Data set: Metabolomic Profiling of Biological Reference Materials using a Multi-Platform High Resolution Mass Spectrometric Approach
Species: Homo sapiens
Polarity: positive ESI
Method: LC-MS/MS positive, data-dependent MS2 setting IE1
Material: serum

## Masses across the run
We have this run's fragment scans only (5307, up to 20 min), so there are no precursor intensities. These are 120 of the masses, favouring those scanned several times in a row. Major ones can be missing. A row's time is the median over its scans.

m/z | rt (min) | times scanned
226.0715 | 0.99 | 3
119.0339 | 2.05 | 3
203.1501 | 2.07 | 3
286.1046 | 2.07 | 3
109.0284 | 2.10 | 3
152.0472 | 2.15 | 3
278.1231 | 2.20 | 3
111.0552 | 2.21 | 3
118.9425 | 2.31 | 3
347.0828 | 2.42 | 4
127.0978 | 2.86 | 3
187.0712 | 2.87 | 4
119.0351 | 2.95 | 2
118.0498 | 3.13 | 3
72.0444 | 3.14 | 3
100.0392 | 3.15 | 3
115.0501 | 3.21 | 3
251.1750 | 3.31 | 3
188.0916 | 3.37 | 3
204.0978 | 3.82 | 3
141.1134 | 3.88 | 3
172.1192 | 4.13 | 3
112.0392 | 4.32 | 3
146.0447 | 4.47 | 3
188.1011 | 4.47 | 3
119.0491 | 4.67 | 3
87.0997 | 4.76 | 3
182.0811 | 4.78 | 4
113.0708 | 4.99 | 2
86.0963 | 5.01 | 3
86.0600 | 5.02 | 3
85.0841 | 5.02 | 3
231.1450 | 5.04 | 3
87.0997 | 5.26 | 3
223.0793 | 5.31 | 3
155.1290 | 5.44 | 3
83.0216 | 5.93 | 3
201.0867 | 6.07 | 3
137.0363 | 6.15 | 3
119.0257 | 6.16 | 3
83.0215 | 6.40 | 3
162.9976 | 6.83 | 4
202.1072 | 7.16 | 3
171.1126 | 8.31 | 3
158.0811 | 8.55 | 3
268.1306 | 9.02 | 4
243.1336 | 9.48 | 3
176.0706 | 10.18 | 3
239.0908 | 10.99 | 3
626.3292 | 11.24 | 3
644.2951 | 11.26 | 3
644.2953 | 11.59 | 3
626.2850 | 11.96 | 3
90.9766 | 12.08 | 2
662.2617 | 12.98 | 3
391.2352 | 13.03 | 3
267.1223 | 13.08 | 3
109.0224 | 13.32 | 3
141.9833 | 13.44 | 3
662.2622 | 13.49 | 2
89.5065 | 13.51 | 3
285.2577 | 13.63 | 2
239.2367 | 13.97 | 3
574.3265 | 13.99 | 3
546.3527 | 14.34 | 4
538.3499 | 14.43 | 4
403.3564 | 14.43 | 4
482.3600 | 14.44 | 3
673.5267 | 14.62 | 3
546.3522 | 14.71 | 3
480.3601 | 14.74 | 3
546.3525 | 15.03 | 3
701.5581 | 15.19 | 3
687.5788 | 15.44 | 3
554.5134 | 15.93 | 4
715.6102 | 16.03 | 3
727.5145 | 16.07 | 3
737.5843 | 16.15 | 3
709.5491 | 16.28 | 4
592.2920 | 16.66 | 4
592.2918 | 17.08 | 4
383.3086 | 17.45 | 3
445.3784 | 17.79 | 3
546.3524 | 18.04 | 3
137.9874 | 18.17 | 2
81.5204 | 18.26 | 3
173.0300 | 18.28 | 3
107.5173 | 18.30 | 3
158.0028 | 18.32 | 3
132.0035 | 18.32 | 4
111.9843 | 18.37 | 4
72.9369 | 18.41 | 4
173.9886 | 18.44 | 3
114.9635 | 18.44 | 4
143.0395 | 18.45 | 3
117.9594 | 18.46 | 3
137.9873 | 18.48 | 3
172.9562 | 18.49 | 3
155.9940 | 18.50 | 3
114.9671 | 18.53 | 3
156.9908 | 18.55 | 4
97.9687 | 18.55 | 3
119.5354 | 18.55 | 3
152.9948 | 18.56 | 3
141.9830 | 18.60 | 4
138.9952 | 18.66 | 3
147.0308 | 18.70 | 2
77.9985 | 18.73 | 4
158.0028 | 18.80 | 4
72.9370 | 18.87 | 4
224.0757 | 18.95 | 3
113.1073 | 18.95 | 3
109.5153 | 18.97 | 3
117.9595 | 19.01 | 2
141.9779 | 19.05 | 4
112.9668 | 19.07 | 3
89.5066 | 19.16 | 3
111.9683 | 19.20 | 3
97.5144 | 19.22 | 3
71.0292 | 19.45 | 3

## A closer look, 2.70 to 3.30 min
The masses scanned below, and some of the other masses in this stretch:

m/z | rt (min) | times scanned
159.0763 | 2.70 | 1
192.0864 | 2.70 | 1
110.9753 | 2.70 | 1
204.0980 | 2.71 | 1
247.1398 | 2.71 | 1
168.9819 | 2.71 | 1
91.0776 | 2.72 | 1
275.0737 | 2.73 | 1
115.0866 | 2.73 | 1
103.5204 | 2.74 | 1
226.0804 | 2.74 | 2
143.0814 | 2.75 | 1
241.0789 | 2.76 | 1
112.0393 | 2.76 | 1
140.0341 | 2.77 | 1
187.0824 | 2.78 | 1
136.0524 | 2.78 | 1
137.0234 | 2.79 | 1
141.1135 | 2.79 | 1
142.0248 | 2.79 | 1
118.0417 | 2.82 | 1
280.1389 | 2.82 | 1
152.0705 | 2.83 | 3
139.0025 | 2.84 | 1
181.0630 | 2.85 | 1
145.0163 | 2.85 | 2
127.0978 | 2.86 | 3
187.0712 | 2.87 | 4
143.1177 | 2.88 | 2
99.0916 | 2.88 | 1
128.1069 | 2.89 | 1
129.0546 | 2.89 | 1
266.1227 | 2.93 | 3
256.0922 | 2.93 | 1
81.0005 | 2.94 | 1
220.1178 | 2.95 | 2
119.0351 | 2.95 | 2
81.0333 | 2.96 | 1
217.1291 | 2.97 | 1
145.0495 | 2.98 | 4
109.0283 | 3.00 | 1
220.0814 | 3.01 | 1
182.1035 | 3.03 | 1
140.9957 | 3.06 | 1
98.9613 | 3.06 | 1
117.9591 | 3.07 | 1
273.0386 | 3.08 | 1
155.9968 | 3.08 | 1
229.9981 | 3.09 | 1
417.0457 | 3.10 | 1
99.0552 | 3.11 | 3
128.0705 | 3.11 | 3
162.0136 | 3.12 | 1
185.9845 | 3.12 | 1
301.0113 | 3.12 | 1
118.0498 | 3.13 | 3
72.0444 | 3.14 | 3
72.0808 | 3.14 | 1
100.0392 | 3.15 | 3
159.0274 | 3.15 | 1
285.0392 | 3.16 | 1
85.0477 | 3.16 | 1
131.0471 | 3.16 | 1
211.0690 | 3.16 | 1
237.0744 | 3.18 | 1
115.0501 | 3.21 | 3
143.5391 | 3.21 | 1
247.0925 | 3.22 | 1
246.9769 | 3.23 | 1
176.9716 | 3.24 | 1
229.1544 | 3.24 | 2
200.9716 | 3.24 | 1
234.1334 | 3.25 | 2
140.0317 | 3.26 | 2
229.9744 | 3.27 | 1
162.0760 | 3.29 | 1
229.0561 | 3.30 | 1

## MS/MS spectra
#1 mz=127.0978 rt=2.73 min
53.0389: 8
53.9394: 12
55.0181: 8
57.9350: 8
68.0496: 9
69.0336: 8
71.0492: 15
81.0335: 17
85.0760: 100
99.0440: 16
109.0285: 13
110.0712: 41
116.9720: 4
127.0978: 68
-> Likely formula C5H10N4 ([M+H]+, ion C5H11N4+).
Peak formulas, by exact mass: 68.0496 C4H6N+ (loss of CH5N3) | 85.0760 C4H9N2+ (loss of CH2N2) | 110.0712 C5H8N3+ (loss of NH3) | 127.0978 C5H11N4+ (precursor)
Possible structures for C5H10N4 [M+H]+ (probability): 0.32 2-(3-cyanopropyl)guanidine, N#CCCCN=C(N)N | 0.06 N=C(N)N1CCCC1=N (in silico) | 0.04 5-methyl-4,5-dihydropyrimidine-2,6-diamine, CC1CN=C(N)N=C1N | 0.58 something else

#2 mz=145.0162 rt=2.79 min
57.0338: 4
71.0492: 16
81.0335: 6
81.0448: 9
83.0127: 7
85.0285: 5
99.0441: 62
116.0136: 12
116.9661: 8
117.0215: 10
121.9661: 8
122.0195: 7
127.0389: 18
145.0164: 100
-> Neutral losses: CO to 117.0215. Fragments with one fitting formula: 81.0448 C4H5N2+, 81.0335 C5H5O+, 57.0338 C3H5O+. No formula scored well. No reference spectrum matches.

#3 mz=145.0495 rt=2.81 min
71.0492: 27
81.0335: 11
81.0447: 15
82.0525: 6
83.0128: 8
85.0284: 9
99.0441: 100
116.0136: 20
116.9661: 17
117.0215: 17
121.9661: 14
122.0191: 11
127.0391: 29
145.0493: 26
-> Composition C6H9O4+; not identified further.
Peak formulas, by exact mass: 71.0492 C4H7O+ (loss of C2H2O3) | 81.0335 C5H5O+ (loss of CH2O2 + H2O) | 83.0128 C4H3O2+ (loss of C2H6O2) | 85.0284 C4H5O2+ (loss of C2H4O2) | 99.0441 C5H7O2+ (loss of CH2O2) | 127.0391 C6H7O3+ (loss of H2O) | 145.0493 C6H9O4+ (precursor)

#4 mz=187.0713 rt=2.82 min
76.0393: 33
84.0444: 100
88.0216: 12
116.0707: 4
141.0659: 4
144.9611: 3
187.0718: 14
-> Composition C7H11N2O4+; not identified further. Class: Carboxylic acids and derivatives.
Peak formulas, by exact mass: 76.0393 C2H6NO2+ (loss of C5H5NO2) | 84.0444 C4H6NO+ (loss of C3H5NO3) | 116.0707 C5H10NO2+ (loss of C2HNO2) | 187.0718 C7H11N2O4+ (precursor)
Possible structures (probability): 0.28 NC(CCC(=O)O)C(=O)NCC(=O)O as [M+H-H2O]+ | 0.19 Pyroglutamylglycine, O=C(O)CNC(=O)C1CCC(O)=N1 as [M+H]+ | 0.53 something else

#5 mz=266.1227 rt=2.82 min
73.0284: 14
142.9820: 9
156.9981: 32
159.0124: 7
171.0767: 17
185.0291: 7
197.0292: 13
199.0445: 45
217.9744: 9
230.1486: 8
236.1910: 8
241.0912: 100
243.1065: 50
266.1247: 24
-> Tentative composition C10H20NO7+. This ion alone may not settle the call. Some main peaks are unassigned, so the spectrum may be mixed.

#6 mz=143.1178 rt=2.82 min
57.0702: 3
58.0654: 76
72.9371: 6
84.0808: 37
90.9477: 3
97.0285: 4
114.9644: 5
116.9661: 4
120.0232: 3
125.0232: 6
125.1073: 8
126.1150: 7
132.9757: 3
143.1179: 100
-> Composition C7H15N2O+; not identified further.
Peak formulas, by exact mass: 58.0654 C3H8N+ (loss of C4H7NO) | 84.0808 C5H10N+ (loss of C2H5NO) | 125.1073 C7H13N2+ (loss of H2O) | 143.1179 C7H15N2O+ (precursor)

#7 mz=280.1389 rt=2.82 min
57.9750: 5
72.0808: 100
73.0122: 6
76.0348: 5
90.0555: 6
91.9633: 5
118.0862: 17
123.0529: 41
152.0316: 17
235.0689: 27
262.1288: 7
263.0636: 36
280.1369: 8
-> Tentative composition C11H22NO7+.
Peak formulas, by exact mass: 72.0808 C4H10N+ | 90.0555 C3H8NO2+ (loss of C8H14O5) | 118.0862 C5H12NO2+ (loss of C6H10O5) | 262.1288 C11H20NO6+ (loss of H2O) | 280.1369 C11H22NO7+ (precursor)
Possible structures for C11H21NO7 [M+H]+ (probability): 0.13 CC(C)C(N)C(=O)OCC1OC(O)C(O)C(O)C1O | 0.11 Fructosyl valine, CC(C)C(NC1(CO)OC(CO)C(O)C1O)C(=O)O | 0.03 N-(1-Deoxy-1-fructosyl)valine, CC(C)C(NCC1(O)OC(CO)C(O)C1O)C(=O)O | 0.73 something else

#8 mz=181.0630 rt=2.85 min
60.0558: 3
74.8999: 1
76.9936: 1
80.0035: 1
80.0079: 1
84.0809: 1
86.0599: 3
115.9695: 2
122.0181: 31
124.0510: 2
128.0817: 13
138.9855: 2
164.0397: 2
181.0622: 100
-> Fragments with one fitting formula: 86.0599 C4H8NO+. No formula scored well. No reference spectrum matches.

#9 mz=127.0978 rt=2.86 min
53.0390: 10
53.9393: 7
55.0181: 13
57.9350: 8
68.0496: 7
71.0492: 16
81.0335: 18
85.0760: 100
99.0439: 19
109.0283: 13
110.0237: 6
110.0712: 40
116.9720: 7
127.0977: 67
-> Likely formula C5H10N4 ([M+H]+, ion C5H11N4+).
Peak formulas, by exact mass: 68.0496 C4H6N+ (loss of CH5N3) | 85.0760 C4H9N2+ (loss of CH2N2) | 110.0712 C5H8N3+ (loss of NH3) | 127.0977 C5H11N4+ (precursor)
Possible structures for C5H10N4 [M+H]+ (probability): 0.32 2-(3-cyanopropyl)guanidine, N#CCCCN=C(N)N | 0.06 N=C(N)N1CCCC1=N (in silico) | 0.04 5-methyl-4,5-dihydropyrimidine-2,6-diamine, CC1CN=C(N)N=C1N | 0.58 something else

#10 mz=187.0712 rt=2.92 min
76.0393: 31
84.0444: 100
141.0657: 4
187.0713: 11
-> Composition C7H11N2O4+; not identified further. Class: Carboxylic acids and derivatives.
Peak formulas, by exact mass: 76.0393 C2H6NO2+ (loss of C5H5NO2) | 84.0444 C4H6NO+ (loss of C3H5NO3) | 187.0713 C7H11N2O4+ (precursor)
Possible structures (probability): 0.28 NC(CCC(=O)O)C(=O)NCC(=O)O as [M+H-H2O]+ | 0.19 Pyroglutamylglycine, O=C(O)CNC(=O)C1CCC(O)=N1 as [M+H]+ | 0.53 something else

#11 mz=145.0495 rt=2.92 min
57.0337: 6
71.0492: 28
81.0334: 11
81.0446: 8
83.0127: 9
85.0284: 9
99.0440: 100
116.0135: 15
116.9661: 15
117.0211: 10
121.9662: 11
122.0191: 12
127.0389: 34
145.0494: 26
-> Composition C6H9O4+; not identified further.
Peak formulas, by exact mass: 57.0337 C3H5O+ (loss of C3H4O3) | 71.0492 C4H7O+ (loss of C2H2O3) | 81.0334 C5H5O+ (loss of CH2O2 + H2O) | 83.0127 C4H3O2+ (loss of C2H6O2) | 85.0284 C4H5O2+ (loss of C2H4O2) | 99.0440 C5H7O2+ (loss of CH2O2) | 127.0389 C6H7O3+ (loss of H2O) | 145.0494 C6H9O4+ (precursor)

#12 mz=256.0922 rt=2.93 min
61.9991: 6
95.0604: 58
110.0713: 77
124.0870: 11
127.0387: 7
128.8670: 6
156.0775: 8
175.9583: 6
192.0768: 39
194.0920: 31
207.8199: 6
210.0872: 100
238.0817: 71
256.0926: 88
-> Likely formula C10H13N3O5 ([M+H]+, ion C10H14N3O5+). Class: Carboxylic acids and derivatives.
Peak formulas, by exact mass: 95.0604 C5H7N2+ (loss of C5H7NO5) | 110.0713 C5H8N3+ (loss of C5H6O5) | 124.0870 C6H10N3+ (loss of C4H4O5) | 127.0387 C6H7O3+ (loss of C4H7N3O2) | 156.0775 C6H10N3O2+ (loss of C4H4O3) | 192.0768 C9H10N3O2+ (loss of CH2O2 + H2O) | 194.0920 C9H12N3O2+ (loss of CH2O3) | 210.0872 C9H12N3O3+ (loss of CH2O2) | 238.0817 C10H12N3O4+ (loss of H2O) | 256.0926 C10H14N3O5+ (precursor)
Possible structures for C10H13N3O5 [M+H]+ (probability): 0.10 O=C(O)CCC(=O)NC(Cc1cnc[nH]1)C(=O)O (in silico) | 0.90 something else

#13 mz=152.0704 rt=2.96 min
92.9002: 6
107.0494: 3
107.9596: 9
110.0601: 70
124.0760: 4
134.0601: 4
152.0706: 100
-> Composition C8H10NO2+; not identified further.
Peak formulas, by exact mass: 110.0601 C6H8NO+ (loss of C2H2O) | 124.0760 C7H10NO+ (loss of CO) | 134.0601 C8H8NO+ (loss of H2O) | 152.0706 C8H10NO2+ (precursor)

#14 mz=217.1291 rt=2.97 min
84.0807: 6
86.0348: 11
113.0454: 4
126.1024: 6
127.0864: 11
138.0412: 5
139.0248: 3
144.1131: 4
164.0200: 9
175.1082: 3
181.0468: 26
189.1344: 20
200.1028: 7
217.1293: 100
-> Tentative composition C8H17N4O3+.
Peak formulas, by exact mass: 84.0807 C5H10N+ (loss of C3H7N3O3) | 126.1024 C6H12N3+ (loss of C2H5NO3) | 127.0864 C6H11N2O+ (loss of C2H6N2O2) | 144.1131 C6H14N3O+ (loss of C2H3NO2) | 175.1082 C7H15N2O3+ (loss of CH2N2) | 189.1344 C7H17N4O2+ (loss of CO) | 200.1028 C8H14N3O3+ (loss of NH3) | 217.1293 C8H17N4O3+ (precursor)

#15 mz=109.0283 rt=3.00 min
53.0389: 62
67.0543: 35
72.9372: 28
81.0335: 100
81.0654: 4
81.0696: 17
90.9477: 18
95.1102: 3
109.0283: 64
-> Composition C6H5O2+; not identified further.
Peak formulas, by exact mass: 53.0389 C4H5+ (loss of C2O2) | 81.0335 C5H5O+ (loss of CO) | 109.0283 C6H5O2+ (precursor)
Possible structures (probability): 0.09 5-Hydroxymethyl-2-furancarboxaldehyde, O=Cc1ccc(CO)o1 as [M+H-H2O]+ | 0.04 pyrylium-3-carbaldehyde, O=Cc1ccc[o+]c1 as [M]+ | 0.04 1,4-benzoquinone, O=C1C=CC(=O)C=C1 as [M+H]+ | 0.04 4-oxohexa-2,5-dienoic acid, C=CC(=O)C=CC(=O)O as [M+H-H2O]+ | 0.79 something else

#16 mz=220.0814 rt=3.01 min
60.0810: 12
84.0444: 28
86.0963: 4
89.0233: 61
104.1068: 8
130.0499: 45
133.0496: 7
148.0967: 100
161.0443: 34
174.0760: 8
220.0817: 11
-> Likely formula C8H13NO6 ([M+H]+, ion C8H14NO6+). Class: Carboxylic acids and derivatives.
Peak formulas, by exact mass: 60.0810 C3H10N+ (loss of C5H4O6) | 84.0444 C4H6NO+ (loss of C4H8O5) | 86.0963 C5H12N+ (loss of C3H2O6) | 89.0233 C3H5O3+ (loss of C5H9NO3) | 104.1068 C5H14NO+ (loss of C3O5) | 130.0499 C5H8NO3+ (loss of C3H6O3) | 133.0496 C5H9O4+ (loss of C3H5NO2) | 148.0967 C6H14NO3+ (loss of C2O3) | 161.0443 C6H9O5+ (loss of C2H5NO) | 174.0760 C7H12NO4+ (loss of CH2O2) | 220.0817 C8H14NO6+ (precursor)

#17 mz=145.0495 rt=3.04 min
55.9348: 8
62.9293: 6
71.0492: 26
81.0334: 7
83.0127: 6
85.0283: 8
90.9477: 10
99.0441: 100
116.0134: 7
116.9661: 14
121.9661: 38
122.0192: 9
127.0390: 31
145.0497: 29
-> Composition C6H9O4+; not identified further.
Peak formulas, by exact mass: 71.0492 C4H7O+ (loss of C2H2O3) | 81.0334 C5H5O+ (loss of CH2O2 + H2O) | 83.0127 C4H3O2+ (loss of C2H6O2) | 85.0283 C4H5O2+ (loss of C2H4O2) | 99.0441 C5H7O2+ (loss of CH2O2) | 127.0390 C6H7O3+ (loss of H2O) | 145.0497 C6H9O4+ (precursor)

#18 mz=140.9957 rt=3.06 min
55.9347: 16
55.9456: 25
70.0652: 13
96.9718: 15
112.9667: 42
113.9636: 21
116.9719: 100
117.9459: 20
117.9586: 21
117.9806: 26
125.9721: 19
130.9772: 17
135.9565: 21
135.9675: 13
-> Reads as inorganic or metal-containing ion.

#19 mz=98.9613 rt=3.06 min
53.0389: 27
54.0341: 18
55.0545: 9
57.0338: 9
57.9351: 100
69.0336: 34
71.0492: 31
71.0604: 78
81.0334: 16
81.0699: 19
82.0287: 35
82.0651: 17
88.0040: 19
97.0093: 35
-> No formula scored well. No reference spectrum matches.

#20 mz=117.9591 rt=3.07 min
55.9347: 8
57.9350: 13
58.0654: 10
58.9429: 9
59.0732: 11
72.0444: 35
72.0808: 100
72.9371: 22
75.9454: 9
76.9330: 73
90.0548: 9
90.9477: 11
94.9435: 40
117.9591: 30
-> Reads as inorganic or metal-containing ion.

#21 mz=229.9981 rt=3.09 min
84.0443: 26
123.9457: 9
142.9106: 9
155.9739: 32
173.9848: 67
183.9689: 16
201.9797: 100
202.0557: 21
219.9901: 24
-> Reads as inorganic or metal-containing ion.

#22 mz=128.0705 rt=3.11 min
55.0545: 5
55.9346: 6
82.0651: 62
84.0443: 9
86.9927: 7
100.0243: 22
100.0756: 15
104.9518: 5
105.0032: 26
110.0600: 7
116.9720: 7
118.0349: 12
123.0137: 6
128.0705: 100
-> Composition C6H10NO2+; not identified further. Class: Carboxylic acids and derivatives.
Peak formulas, by exact mass: 55.0545 C4H7+ (loss of C2H3NO2) | 82.0651 C5H8N+ (loss of CH2O2) | 84.0443 C4H6NO+ (loss of C2H4O) | 100.0756 C5H10NO+ (loss of CO) | 110.0600 C6H8NO+ (loss of H2O) | 128.0705 C6H10NO2+ (precursor)

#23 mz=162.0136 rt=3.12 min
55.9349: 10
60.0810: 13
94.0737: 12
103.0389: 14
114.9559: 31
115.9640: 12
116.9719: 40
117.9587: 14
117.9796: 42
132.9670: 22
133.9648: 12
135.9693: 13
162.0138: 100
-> Reads as inorganic or metal-containing ion.

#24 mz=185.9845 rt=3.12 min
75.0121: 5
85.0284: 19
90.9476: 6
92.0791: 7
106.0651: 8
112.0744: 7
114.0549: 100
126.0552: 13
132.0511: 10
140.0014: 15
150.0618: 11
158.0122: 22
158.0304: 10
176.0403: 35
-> No formula scored well. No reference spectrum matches.

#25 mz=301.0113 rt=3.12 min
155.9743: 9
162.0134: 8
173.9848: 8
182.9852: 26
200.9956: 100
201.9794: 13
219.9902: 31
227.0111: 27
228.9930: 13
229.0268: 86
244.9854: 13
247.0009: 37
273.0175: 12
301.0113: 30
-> Neutral losses: CO to 273.0175, C2H2O3 to 227.0111. No formula scored well. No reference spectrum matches.

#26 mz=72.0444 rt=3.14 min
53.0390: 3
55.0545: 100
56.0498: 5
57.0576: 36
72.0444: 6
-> Tentative composition C3H6NO+. Some main peaks are unassigned, so the spectrum may be mixed.

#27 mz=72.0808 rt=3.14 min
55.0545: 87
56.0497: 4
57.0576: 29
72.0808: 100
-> Likely formula C4H9N ([M+H]+, ion C4H10N+).
Peak formulas, by exact mass: 55.0545 C4H7+ (loss of NH3) | 56.0497 C3H6N+ (loss of CH4) | 72.0808 C4H10N+ (precursor)
Possible structures (probability): 0.38 Pyrrolidine, C1CCNC1 as [M+H]+ | 0.05 1-amino-2-methylpropan-2-ol, CC(C)(O)CN as [M+H-H2O]+ | 0.57 something else

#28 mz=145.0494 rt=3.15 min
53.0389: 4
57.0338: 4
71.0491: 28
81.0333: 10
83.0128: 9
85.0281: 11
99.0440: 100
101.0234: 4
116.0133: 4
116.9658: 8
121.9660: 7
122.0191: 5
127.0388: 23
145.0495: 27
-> Composition C6H9O4+; not identified further.
Peak formulas, by exact mass: 53.0389 C4H5+ (loss of C2H4O4) | 71.0491 C4H7O+ (loss of C2H2O3) | 81.0333 C5H5O+ (loss of CH2O2 + H2O) | 83.0128 C4H3O2+ (loss of C2H6O2) | 85.0281 C4H5O2+ (loss of C2H4O2) | 99.0440 C5H7O2+ (loss of CH2O2) | 127.0388 C6H7O3+ (loss of H2O) | 145.0495 C6H9O4+ (precursor)

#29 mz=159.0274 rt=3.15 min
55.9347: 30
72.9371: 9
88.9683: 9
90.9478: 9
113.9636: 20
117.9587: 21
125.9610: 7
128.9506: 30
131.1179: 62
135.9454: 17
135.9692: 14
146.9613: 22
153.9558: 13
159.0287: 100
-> Reads as inorganic or metal-containing ion.

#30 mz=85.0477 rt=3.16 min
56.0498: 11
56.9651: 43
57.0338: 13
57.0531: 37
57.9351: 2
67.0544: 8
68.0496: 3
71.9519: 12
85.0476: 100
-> Composition C4H6NO+; not identified further. The selected precursor is its M+1 isotope peak.

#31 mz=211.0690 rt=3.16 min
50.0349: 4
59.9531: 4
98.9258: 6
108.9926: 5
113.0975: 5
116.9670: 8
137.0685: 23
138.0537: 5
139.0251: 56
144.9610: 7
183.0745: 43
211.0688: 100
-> Tentative composition C7H12N2NaO4+. This ion alone may not settle the call.

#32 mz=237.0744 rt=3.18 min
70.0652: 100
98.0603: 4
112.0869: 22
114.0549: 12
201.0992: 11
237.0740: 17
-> Fragments with one fitting formula: 114.0549 C5H8NO2+, 112.0869 C5H10N3+, 70.0652 C4H8N+. Commonly read as 70.0652 (proline immonium), though other structures fit. Formula candidates: C6H14N4O4P+, score 0.45. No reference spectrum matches.

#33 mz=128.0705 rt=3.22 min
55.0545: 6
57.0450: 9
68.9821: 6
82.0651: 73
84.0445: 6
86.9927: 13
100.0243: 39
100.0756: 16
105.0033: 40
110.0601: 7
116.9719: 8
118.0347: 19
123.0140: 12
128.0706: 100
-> Tentative composition C6H10NO2+.

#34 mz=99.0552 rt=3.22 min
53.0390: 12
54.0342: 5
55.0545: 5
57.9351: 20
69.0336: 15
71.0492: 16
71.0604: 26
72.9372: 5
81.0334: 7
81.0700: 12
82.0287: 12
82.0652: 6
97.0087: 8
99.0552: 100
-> Composition C4H7N2O+; not identified further.

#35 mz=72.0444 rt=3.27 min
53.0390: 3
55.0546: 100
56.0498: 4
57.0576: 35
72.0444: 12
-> Tentative composition C3H6NO+.

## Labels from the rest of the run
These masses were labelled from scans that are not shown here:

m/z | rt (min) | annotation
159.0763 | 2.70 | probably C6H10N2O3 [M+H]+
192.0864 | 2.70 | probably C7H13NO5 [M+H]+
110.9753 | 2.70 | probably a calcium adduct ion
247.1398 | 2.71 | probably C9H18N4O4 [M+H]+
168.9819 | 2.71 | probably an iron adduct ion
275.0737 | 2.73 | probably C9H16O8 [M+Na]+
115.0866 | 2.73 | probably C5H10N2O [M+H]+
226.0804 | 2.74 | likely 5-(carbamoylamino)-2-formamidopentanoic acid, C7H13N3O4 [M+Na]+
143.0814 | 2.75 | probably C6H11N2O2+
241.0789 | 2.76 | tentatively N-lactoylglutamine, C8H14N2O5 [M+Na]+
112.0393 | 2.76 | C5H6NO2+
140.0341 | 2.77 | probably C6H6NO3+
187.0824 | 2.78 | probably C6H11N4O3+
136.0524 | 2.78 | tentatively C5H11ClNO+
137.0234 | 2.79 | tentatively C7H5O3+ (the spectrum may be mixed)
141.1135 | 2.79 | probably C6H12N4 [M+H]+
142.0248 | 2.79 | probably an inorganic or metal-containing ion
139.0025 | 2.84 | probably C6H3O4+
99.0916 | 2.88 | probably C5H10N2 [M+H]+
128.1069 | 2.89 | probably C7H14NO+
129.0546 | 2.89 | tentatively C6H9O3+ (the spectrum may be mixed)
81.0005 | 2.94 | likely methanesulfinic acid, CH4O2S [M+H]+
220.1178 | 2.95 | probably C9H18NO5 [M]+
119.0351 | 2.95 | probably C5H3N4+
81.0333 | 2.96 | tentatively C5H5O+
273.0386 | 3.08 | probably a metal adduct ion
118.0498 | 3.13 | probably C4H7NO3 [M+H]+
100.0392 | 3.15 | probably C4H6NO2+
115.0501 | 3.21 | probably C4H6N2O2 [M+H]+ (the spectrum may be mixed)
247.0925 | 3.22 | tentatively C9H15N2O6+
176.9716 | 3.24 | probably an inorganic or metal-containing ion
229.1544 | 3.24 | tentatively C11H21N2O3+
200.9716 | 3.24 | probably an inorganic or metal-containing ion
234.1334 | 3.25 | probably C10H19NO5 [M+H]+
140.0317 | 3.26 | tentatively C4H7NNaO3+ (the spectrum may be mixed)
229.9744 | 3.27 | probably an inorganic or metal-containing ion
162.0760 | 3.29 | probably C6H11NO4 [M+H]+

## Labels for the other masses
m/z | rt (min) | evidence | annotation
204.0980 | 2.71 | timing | probably [M+H]+ of the molecule that gives 226.0804 (likely 5-(carbamoylamino)-2-formamidopentanoic acid)
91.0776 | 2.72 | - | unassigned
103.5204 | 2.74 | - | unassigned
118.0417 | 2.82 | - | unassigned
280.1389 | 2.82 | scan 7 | tentatively C11H22NO7+
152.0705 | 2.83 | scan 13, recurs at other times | C8H10NO2+ (perhaps background, or a peak's tail)
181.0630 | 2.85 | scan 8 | unassigned
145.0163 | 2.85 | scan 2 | unassigned
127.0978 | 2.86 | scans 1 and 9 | probably C5H10N4 [M+H]+
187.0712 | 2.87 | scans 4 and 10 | C7H11N2O4+
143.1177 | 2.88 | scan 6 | C7H15N2O+
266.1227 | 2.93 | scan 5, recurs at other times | tentatively C10H20NO7+ (the spectrum may be mixed) (perhaps background, or a peak's tail)
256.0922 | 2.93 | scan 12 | probably C10H13N3O5 [M+H]+
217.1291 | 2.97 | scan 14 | tentatively C8H17N4O3+
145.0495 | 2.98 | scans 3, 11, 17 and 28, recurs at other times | C6H9O4+ (perhaps background, or a peak's tail)
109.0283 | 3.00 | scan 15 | C6H5O2+
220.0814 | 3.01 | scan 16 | probably C8H13NO6 [M+H]+
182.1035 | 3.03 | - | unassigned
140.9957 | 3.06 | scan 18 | probably an inorganic or metal-containing ion
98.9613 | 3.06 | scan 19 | unassigned
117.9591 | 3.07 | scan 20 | probably an inorganic or metal-containing ion
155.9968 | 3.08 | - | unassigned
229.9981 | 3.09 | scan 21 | probably an inorganic or metal-containing ion
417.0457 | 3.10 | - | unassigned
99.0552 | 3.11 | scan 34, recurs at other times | probably C4H7N2O+ (perhaps background, or a peak's tail)
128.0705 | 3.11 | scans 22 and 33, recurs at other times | C6H10NO2+ (perhaps background, or a peak's tail)
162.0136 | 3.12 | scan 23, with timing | probably [M+2Na-H]+ of the molecule that gives 118.0498 (C4H7NO3)
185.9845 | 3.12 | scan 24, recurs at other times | unassigned (perhaps background, or a peak's tail)
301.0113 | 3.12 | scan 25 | unassigned
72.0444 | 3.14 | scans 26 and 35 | tentatively C3H6NO+ (the spectrum may be mixed)
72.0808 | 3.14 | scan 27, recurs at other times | probably C4H9N [M+H]+ (perhaps background, or a peak's tail)
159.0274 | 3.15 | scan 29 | probably an inorganic or metal-containing ion
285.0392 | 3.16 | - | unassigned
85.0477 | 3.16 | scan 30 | perhaps an isotope peak of C4H6NO+
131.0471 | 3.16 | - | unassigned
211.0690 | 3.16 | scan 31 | tentatively C7H12N2NaO4+
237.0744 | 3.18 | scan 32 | unassigned
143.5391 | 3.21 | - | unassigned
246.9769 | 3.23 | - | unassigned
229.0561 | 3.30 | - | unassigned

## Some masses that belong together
- At 2.74 min, 2 masses probably come from one molecule, likely 5-(carbamoylamino)-2-formamidopentanoic acid (C7H13N3O4): 226.0804 [M+Na]+ and 204.0980 [M+H]+.
- At 3.13 min, 2 masses probably come from one molecule, C4H7NO3: 118.0498 [M+H]+ and 162.0136 [M+2Na-H]+.